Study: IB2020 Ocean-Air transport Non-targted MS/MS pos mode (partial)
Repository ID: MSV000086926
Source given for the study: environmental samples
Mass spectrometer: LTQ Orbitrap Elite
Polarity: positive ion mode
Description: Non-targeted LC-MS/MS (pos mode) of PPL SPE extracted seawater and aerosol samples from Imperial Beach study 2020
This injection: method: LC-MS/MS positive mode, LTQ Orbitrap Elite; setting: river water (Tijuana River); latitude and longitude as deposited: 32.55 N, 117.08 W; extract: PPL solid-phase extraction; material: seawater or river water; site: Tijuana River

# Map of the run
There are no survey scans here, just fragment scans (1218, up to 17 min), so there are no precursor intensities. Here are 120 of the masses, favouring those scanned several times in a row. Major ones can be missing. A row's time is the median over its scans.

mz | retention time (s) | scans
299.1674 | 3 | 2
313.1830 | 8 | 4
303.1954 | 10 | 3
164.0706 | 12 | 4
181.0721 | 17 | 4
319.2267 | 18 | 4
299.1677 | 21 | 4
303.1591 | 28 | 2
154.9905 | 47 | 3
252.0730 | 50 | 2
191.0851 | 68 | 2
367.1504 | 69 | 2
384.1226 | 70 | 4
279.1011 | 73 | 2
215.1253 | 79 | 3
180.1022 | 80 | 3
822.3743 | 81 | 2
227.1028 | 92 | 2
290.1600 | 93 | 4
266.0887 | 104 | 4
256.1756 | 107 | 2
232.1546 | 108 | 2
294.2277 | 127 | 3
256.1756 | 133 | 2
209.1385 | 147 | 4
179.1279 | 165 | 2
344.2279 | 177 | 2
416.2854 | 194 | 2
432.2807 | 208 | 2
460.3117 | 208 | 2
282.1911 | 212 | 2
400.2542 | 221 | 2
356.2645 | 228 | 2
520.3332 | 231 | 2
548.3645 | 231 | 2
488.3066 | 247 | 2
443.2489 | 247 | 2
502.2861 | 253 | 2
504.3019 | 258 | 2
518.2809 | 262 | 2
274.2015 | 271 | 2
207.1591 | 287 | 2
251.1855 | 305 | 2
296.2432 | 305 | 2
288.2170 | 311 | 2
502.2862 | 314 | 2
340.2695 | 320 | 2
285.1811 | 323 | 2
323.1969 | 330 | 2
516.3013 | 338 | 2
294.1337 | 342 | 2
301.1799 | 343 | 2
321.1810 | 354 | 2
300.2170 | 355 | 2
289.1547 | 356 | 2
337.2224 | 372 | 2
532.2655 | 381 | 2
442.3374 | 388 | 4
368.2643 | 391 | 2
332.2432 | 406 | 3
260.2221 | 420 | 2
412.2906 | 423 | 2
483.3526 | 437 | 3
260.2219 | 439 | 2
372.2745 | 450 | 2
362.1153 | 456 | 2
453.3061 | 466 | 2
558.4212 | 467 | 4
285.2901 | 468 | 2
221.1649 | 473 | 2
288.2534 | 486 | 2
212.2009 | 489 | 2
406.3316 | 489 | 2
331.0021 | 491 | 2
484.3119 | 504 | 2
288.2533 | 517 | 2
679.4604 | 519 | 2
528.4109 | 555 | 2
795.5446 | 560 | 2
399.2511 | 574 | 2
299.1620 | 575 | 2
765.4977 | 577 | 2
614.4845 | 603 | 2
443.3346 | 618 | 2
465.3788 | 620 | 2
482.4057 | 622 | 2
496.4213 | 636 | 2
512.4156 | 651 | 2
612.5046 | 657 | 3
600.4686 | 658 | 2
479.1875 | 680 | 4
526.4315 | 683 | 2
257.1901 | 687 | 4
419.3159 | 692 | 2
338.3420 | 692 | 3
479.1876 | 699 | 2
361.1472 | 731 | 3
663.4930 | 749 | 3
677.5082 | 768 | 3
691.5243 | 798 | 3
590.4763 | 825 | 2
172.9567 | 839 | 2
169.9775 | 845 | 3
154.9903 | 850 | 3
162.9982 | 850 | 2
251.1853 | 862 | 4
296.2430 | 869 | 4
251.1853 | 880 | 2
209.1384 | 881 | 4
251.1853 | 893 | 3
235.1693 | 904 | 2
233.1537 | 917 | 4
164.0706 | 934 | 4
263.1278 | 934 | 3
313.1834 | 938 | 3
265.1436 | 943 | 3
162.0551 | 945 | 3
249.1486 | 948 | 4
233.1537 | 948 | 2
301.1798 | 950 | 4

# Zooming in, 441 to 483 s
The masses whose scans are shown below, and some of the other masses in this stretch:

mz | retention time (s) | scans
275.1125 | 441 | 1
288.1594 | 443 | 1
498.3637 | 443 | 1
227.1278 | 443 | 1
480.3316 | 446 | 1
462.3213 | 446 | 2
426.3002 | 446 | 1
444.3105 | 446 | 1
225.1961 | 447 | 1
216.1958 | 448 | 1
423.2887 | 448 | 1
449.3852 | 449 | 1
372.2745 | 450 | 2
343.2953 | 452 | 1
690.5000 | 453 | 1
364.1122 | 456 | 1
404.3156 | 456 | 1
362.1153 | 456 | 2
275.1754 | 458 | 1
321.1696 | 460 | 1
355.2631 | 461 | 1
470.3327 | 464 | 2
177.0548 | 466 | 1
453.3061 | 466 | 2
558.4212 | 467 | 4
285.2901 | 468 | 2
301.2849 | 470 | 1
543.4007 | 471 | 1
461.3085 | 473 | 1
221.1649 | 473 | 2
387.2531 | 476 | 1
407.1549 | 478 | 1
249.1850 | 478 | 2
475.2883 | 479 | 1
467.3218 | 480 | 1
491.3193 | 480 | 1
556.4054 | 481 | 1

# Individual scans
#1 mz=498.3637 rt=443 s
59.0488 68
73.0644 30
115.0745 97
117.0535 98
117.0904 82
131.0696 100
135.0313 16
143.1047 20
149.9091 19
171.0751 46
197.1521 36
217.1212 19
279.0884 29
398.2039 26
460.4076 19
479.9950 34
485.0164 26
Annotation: Likely formula C24H48O9 ([M+NH4]+, ion C24H52NO9+). A better scan would help confirm this.
Peak formulas, by exact mass: m/z 59.0488 C3H7O+ | m/z 73.0644 C4H9O+ | m/z 115.0745 C6H11O2+ | m/z 117.0535 C5H9O3+ | m/z 117.0904 C6H13O2+ | m/z 131.0696 C6H11O3+ | m/z 197.1521 C12H21O2+ | m/z 217.1212 C14H17O2+

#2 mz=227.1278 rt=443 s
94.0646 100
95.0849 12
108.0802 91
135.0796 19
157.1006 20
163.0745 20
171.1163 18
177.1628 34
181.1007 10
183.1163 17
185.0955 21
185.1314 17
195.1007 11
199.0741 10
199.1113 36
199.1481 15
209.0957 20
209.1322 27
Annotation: The ion is C12H19O4+. A better scan would help confirm this.

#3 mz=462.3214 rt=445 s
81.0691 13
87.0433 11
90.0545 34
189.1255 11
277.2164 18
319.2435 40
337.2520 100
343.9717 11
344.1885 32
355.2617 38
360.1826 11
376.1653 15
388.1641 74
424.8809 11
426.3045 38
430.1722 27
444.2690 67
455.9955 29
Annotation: Likely formula C27H43NO5 ([M+H]+, ion C27H44NO5+).

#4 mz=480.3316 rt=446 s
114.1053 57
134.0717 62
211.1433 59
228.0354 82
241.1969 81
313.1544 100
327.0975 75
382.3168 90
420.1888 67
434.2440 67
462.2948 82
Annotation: The ion is C27H46NO6+. A better scan would help confirm this.

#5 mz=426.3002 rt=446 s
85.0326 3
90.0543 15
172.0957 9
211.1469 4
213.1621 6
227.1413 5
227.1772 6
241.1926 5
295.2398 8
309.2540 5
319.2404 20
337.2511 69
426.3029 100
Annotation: Comes out with scan 3, and the two masses fit one molecule, C27H43NO5, as [M+H]+ there and [M+H-2H2O]+ here. From this scan alone: Candidate ion formulas, none certain: C27H40NO3+, score 0.88. The first would be C27H39NO3 as [M+H]+. Assuming C27H40NO3+: peaks explained: 337.2511 C24H33O+, 319.2404 C24H31+, 295.2398 C22H31+, 227.1413 C16H19O+, 213.1621 C16H21+, 211.1469 C16H19+, 172.0957 C8H14NO3+, 90.0543 C3H8NO2+. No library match.

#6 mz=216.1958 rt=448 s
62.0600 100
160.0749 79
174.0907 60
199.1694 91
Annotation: Likely formula C12H25NO2 ([M+H]+, ion C12H26NO2+).

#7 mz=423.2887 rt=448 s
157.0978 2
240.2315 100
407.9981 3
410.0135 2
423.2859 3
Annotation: [M+H]+ of C20H42N2O5S; probably CCCCCCCCCCCC(=O)NCCC[N+](C)(C)CC(O)CS(=O)(=O)[O-] or a near isomer. Likely class: Fatty Acyls.
Peak formulas, by exact mass: m/z 240.2315 C15H30NO+ loss of C5H13NO4S | m/z 423.2859 precursor

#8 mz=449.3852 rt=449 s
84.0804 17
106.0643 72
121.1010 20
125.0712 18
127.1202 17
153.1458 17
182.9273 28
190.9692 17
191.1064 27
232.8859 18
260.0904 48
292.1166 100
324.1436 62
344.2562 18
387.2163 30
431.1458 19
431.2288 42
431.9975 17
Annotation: Tentative composition C26H49N4O2+. This ion alone may not settle the call.

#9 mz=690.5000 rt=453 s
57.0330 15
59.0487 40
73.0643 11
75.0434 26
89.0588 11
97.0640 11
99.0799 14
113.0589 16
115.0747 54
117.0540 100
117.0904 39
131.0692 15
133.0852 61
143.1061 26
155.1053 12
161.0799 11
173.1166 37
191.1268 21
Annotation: Likely formula C33H68O13 ([M+NH4]+, ion C33H72NO13+). A better scan would help confirm this.
Peak formulas, by exact mass: m/z 57.0330 C3H5O+ | m/z 59.0487 C3H7O+ | m/z 73.0643 C4H9O+ | m/z 75.0434 C3H7O2+ | m/z 89.0588 C4H9O2+ | m/z 97.0640 C6H9O+ | m/z 99.0799 C6H11O+ | m/z 113.0589 C6H9O2+ | m/z 115.0747 C6H11O2+ | m/z 117.0540 C5H9O3+ | m/z 117.0904 C6H13O2+ | m/z 131.0692 C6H11O3+ | m/z 133.0852 C6H13O3+ | m/z 143.1061 C8H15O2+ | m/z 155.1053 C9H15O2+ | m/z 161.0799 C7H13O4+ | m/z 173.1166 C9H17O3+ | m/z 191.1268 C9H19O4+

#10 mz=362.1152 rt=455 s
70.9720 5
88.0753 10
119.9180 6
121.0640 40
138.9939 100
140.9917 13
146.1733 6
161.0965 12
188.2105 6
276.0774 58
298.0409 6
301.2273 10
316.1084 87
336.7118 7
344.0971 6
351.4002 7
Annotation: Level 2: bezafibrate | C19H20ClNO4 | [M+H]+ | CC(C)(Oc1ccc(CCNC(=O)c2ccc(Cl)cc2)cc1)C(=O)O.
Peak formulas, by exact mass: m/z 121.0640 C8H9O+ | m/z 138.9939 C7H4ClO+ | m/z 276.0774 C15H15ClNO2+ loss of C4H6O2 | m/z 316.1084 C18H19ClNO2+ loss of CH2O2

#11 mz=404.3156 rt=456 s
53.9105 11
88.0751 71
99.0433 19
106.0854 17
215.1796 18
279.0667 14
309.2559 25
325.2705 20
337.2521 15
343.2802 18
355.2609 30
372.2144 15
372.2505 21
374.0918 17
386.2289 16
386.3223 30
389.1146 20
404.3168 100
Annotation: The ion is C25H42NO3+. A better scan would help confirm this.

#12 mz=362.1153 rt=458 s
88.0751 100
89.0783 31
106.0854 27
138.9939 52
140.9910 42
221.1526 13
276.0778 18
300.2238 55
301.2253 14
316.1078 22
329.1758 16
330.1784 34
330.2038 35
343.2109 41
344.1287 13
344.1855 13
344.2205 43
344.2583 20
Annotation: [M+H]+ of C19H20ClNO4; best candidate, uncertain: bezafibrate, CC(C)(Oc1ccc(CCNC(=O)c2ccc(Cl)cc2)cc1)C(=O)O.

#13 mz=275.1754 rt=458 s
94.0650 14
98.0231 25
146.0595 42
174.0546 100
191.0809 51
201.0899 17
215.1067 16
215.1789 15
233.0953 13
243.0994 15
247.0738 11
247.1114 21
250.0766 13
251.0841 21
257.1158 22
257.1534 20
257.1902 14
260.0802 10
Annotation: Tentative composition C16H23N2O2+.
Peak formulas, by exact mass: m/z 94.0650 C6H8N+ loss of C10H15NO2 | m/z 98.0231 C4H4NO2+ loss of C12H19N | m/z 146.0595 C9H8NO+ loss of C7H15NO | m/z 174.0546 C10H8NO2+ loss of C6H15N | m/z 191.0809 C10H11N2O2+ loss of C6H12 | m/z 201.0899 C13H13O2+ loss of C3H10N2

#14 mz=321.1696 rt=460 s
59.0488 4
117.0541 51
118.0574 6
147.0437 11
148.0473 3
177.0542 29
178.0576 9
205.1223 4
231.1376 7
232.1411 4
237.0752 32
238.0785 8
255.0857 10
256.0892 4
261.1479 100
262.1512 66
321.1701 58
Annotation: Likely formula C18H24O5 ([M+H]+, ion C18H25O5+).
Peak formulas, by exact mass: m/z 59.0488 C3H7O+ | m/z 117.0541 C5H9O3+ | m/z 147.0437 C9H7O2+ loss of C9H18O3 | m/z 177.0542 C10H9O3+ loss of C8H16O2 | m/z 205.1223 C13H17O2+ loss of C5H8O3 | m/z 231.1376 C15H19O2+ loss of C3H6O3 | m/z 237.0752 C12H13O5+ loss of C6H12 | m/z 261.1479 C16H21O3+ loss of C2H4O2 | m/z 321.1701 precursor

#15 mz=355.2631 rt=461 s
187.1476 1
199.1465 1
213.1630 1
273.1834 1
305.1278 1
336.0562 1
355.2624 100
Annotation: Tentative composition C24H35O2+. A better scan would help confirm this.
Peak formulas, by exact mass: m/z 187.1476 C14H19+ loss of C10H16O2 | m/z 199.1465 C15H19+ loss of C9H16O2 | m/z 213.1630 C16H21+ loss of C8H14O2 | m/z 273.1834 C18H25O2+ loss of C6H10 | m/z 355.2624 precursor

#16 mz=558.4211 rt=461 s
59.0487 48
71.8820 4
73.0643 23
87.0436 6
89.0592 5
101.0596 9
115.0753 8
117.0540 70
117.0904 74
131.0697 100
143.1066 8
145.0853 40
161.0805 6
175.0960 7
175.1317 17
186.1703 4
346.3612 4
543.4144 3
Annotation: Likely formula C27H56O10 ([M+NH4]+, ion C27H60NO10+). Likely class: Organooxygen compounds.
Candidates for C27H56O10 [M+NH4]+, with the chance of each: PPG (9), CC(O)COC(C)COC(C)COC(C)COC(C)COC(C)COC(C)COC(C)COC(C)CO (18%) | none of these (82%)
Peak formulas, by exact mass: m/z 59.0487 C3H7O+ | m/z 73.0643 C4H9O+ | m/z 87.0436 C4H7O2+ | m/z 89.0592 C4H9O2+ | m/z 101.0596 C5H9O2+ | m/z 115.0753 C6H11O2+ | m/z 117.0540 C5H9O3+ | m/z 117.0904 C6H13O2+ | m/z 131.0697 C6H11O3+ | m/z 143.1066 C8H15O2+ | m/z 145.0853 C7H13O3+ | m/z 161.0805 C7H13O4+ | m/z 175.0960 C8H15O4+ | m/z 175.1317 C9H19O3+

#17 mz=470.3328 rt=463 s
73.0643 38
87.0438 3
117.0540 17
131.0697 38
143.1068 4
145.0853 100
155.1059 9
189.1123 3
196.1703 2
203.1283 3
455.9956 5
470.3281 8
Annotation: Likely formula C22H44O9 ([M+NH4]+, ion C22H48NO9+).
Candidates for C22H44O9 [M+NH4]+, with the chance of each: CCOC(=O)CCOCCOCCOCCOCCOCCOCCOCC(C)CC (13%) | CCCCCOCCOCCOCCOCCOCCOCCOCCC(=O)OCC (5%) | none of these (82%)
Peak formulas, by exact mass: m/z 73.0643 C4H9O+ | m/z 117.0540 C5H9O3+ | m/z 131.0697 C6H11O3+ | m/z 143.1068 C8H15O2+ | m/z 145.0853 C7H13O3+ | m/z 155.1059 C9H15O2+ | m/z 470.3281 precursor

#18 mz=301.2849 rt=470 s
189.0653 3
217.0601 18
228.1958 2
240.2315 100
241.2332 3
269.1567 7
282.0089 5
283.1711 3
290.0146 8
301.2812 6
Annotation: Likely formula C17H36N2O2 ([M+H]+, ion C17H37N2O2+).
Candidates for C17H36N2O2 [M+H]+, with the chance of each: lauramidopropyl dimethylamine oxide, CCCCCCCCCCCC(=O)NCCC[N+](C)(C)[O-] (40%) | none of these (60%)
Peak formulas, by exact mass: m/z 240.2315 C15H30NO+ loss of C2H7NO | m/z 301.2812 precursor

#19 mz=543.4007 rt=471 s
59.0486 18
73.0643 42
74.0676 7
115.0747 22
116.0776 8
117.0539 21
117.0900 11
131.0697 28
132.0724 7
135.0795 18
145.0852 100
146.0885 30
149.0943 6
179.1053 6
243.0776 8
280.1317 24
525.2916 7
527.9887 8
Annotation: Small ions: 145.0852 C7H13O3+, 135.0795 C9H11O+, 131.0697 C6H11O3+, 117.0539 C5H9O3+, 115.0747 C6H11O2+, 73.0643 C4H9O+, 59.0486 C3H7O+. No formula scored well. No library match.

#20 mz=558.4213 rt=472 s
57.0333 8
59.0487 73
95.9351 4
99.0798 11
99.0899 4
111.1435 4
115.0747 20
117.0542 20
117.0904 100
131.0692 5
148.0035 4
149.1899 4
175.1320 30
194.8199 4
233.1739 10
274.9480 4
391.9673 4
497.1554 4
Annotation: [M+NH4]+ of C27H56O10, probably PPG (9), CC(O)COC(C)COC(C)COC(C)COC(C)COC(C)COC(C)COC(C)COC(C)CO. Likely class: Organooxygen compounds.
Candidates for C27H56O10 [M+NH4]+, with the chance of each: PPG (9), CC(O)COC(C)COC(C)COC(C)COC(C)COC(C)COC(C)COC(C)COC(C)CO (89%) | none of these (11%)
Peak formulas, by exact mass: m/z 57.0333 C3H5O+ | m/z 59.0487 C3H7O+ | m/z 99.0798 C6H11O+ | m/z 115.0747 C6H11O2+ | m/z 117.0542 C5H9O3+ | m/z 117.0904 C6H13O2+ | m/z 131.0692 C6H11O3+ | m/z 175.1320 C9H19O3+ | m/z 233.1739 C12H25O4+

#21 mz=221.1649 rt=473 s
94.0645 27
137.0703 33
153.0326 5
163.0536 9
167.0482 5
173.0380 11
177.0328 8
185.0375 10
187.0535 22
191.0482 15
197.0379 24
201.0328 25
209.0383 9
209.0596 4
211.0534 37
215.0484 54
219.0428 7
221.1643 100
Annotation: The ion is C13H21N2O+. A better scan would help confirm this.

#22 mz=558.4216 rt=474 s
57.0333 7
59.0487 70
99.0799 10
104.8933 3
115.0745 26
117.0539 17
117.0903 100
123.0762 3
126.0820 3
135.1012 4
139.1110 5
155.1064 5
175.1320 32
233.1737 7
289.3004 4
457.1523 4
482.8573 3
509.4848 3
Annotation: PPG (9), CC(O)COC(C)COC(C)COC(C)COC(C)COC(C)COC(C)COC(C)COC(C)CO; C27H56O10, [M+NH4]+. No standard was run.
Candidates for C27H56O10 [M+NH4]+, with the chance of each: PPG (9), CC(O)COC(C)COC(C)COC(C)COC(C)COC(C)COC(C)COC(C)COC(C)CO (92%) | none of these (8%)
Peak formulas, by exact mass: m/z 57.0333 C3H5O+ | m/z 59.0487 C3H7O+ | m/z 99.0799 C6H11O+ | m/z 115.0745 C6H11O2+ | m/z 117.0539 C5H9O3+ | m/z 117.0903 C6H13O2+ | m/z 139.1110 C9H15O+ | m/z 155.1064 C9H15O2+ | m/z 175.1320 C9H19O3+ | m/z 233.1737 C12H25O4+

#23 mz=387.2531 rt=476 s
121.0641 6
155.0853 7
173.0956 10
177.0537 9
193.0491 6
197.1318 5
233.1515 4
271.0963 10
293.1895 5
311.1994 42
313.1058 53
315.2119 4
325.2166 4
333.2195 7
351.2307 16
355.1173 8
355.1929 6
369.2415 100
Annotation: Likely formula C24H34O4 ([M+H]+, ion C24H35O4+).
Candidates for C24H34O4 [M+H]+, with the chance of each: 12alpha-hydroxy-3-oxochola-4,6-dien-24-oate, CC(CCC(=O)O)C1CCC2C3C=CC4=CC(=O)CCC4(C)C3CC(O)C12C (37%) | none of these (63%)
Peak formulas, by exact mass: m/z 121.0641 C8H9O+ | m/z 155.0853 C12H11+ | m/z 173.0956 C12H13O+ | m/z 177.0537 C10H9O3+ | m/z 193.0491 C10H9O4+ loss of C14H26 | m/z 197.1318 C15H17+ loss of C9H18O4 | m/z 293.1895 C21H25O+ | m/z 311.1994 C21H27O2+ loss of C3H8O2 | m/z 333.2195 C24H29O+ loss of 3 H2O | m/z 351.2307 C24H31O2+ loss of 2 H2O | m/z 369.2415 C24H33O3+ loss of H2O

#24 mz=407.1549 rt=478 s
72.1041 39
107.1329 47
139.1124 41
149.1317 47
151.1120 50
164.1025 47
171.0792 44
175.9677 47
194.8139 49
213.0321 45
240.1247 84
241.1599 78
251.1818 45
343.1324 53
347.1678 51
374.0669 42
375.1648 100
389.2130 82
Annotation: Tentative composition C17H27O11+. This ion alone may not settle the call.

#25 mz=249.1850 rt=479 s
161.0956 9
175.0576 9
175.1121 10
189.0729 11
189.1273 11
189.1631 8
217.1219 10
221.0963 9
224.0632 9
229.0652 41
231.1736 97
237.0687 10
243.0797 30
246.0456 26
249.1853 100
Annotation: The ion is C16H25O2+. A better scan would help confirm this.

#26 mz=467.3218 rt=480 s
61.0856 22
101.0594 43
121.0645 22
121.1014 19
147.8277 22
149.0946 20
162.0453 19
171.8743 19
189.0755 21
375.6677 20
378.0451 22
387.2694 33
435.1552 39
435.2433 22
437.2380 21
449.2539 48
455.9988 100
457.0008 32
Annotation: The ion is C23H47O9+. A better scan would help confirm this.

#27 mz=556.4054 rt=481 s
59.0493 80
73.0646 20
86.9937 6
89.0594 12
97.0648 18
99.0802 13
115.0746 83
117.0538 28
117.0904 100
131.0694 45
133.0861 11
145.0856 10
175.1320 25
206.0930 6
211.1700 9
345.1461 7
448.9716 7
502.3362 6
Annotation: Likely formula C27H54O10 ([M+NH4]+, ion C27H58NO10+). A better scan would help confirm this.
Peak formulas, by exact mass: m/z 59.0493 C3H7O+ | m/z 73.0646 C4H9O+ | m/z 89.0594 C4H9O2+ | m/z 97.0648 C6H9O+ | m/z 99.0802 C6H11O+ | m/z 115.0746 C6H11O2+ | m/z 117.0538 C5H9O3+ | m/z 117.0904 C6H13O2+ | m/z 131.0694 C6H11O3+ | m/z 133.0861 C6H13O3+ | m/z 145.0856 C7H13O3+ | m/z 175.1320 C9H19O3+

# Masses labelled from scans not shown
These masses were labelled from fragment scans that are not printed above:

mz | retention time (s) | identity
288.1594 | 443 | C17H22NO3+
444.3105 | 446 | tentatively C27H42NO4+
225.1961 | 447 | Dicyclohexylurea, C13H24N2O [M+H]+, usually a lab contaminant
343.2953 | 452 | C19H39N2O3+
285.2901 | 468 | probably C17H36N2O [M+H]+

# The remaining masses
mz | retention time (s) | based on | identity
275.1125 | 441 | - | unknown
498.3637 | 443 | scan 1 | probably C24H48O9 [M+NH4]+
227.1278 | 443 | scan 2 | probably C12H19O4+
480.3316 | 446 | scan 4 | probably C27H46NO6+
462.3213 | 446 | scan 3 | probably C27H43NO5 [M+H]+
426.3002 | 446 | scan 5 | unknown
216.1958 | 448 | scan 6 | probably C12H25NO2 [M+H]+
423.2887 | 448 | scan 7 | likely CCCCCCCCCCCC(=O)NCCC[N+](C)(C)CC(O)CS(=O)(=O)[O-] or an isomer, C20H42N2O5S [M+H]+, usually a lab contaminant
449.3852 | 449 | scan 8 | tentatively C26H49N4O2+
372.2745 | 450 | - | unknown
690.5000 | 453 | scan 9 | probably C33H68O13 [M+NH4]+
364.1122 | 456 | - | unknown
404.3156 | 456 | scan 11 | probably C25H42NO3+
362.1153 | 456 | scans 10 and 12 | putatively bezafibrate, C19H20ClNO4 [M+H]+
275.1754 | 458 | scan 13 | tentatively C16H23N2O2+
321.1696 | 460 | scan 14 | probably C18H24O5 [M+H]+
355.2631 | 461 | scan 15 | tentatively C24H35O2+
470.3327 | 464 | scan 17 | probably C22H44O9 [M+NH4]+
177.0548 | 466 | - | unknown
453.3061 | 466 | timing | probably [M+H]+ of the molecule that gives 470.3327 (C22H44O9)
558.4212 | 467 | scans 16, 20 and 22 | likely PPG (9), C27H56O10 [M+NH4]+, usually a lab contaminant
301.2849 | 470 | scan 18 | probably C17H36N2O2 [M+H]+
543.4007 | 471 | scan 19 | unknown
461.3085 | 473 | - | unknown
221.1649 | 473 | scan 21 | probably C13H21N2O+
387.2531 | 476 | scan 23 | probably C24H34O4 [M+H]+
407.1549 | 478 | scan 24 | tentatively C17H27O11+
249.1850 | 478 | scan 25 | probably C16H25O2+
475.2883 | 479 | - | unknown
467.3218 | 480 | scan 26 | probably C23H47O9+
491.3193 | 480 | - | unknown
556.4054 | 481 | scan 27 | probably C27H54O10 [M+NH4]+

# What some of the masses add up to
- At 464 s, 2 masses probably come from one molecule, C22H44O9: 470.3327 [M+NH4]+ and 453.3061 [M+H]+.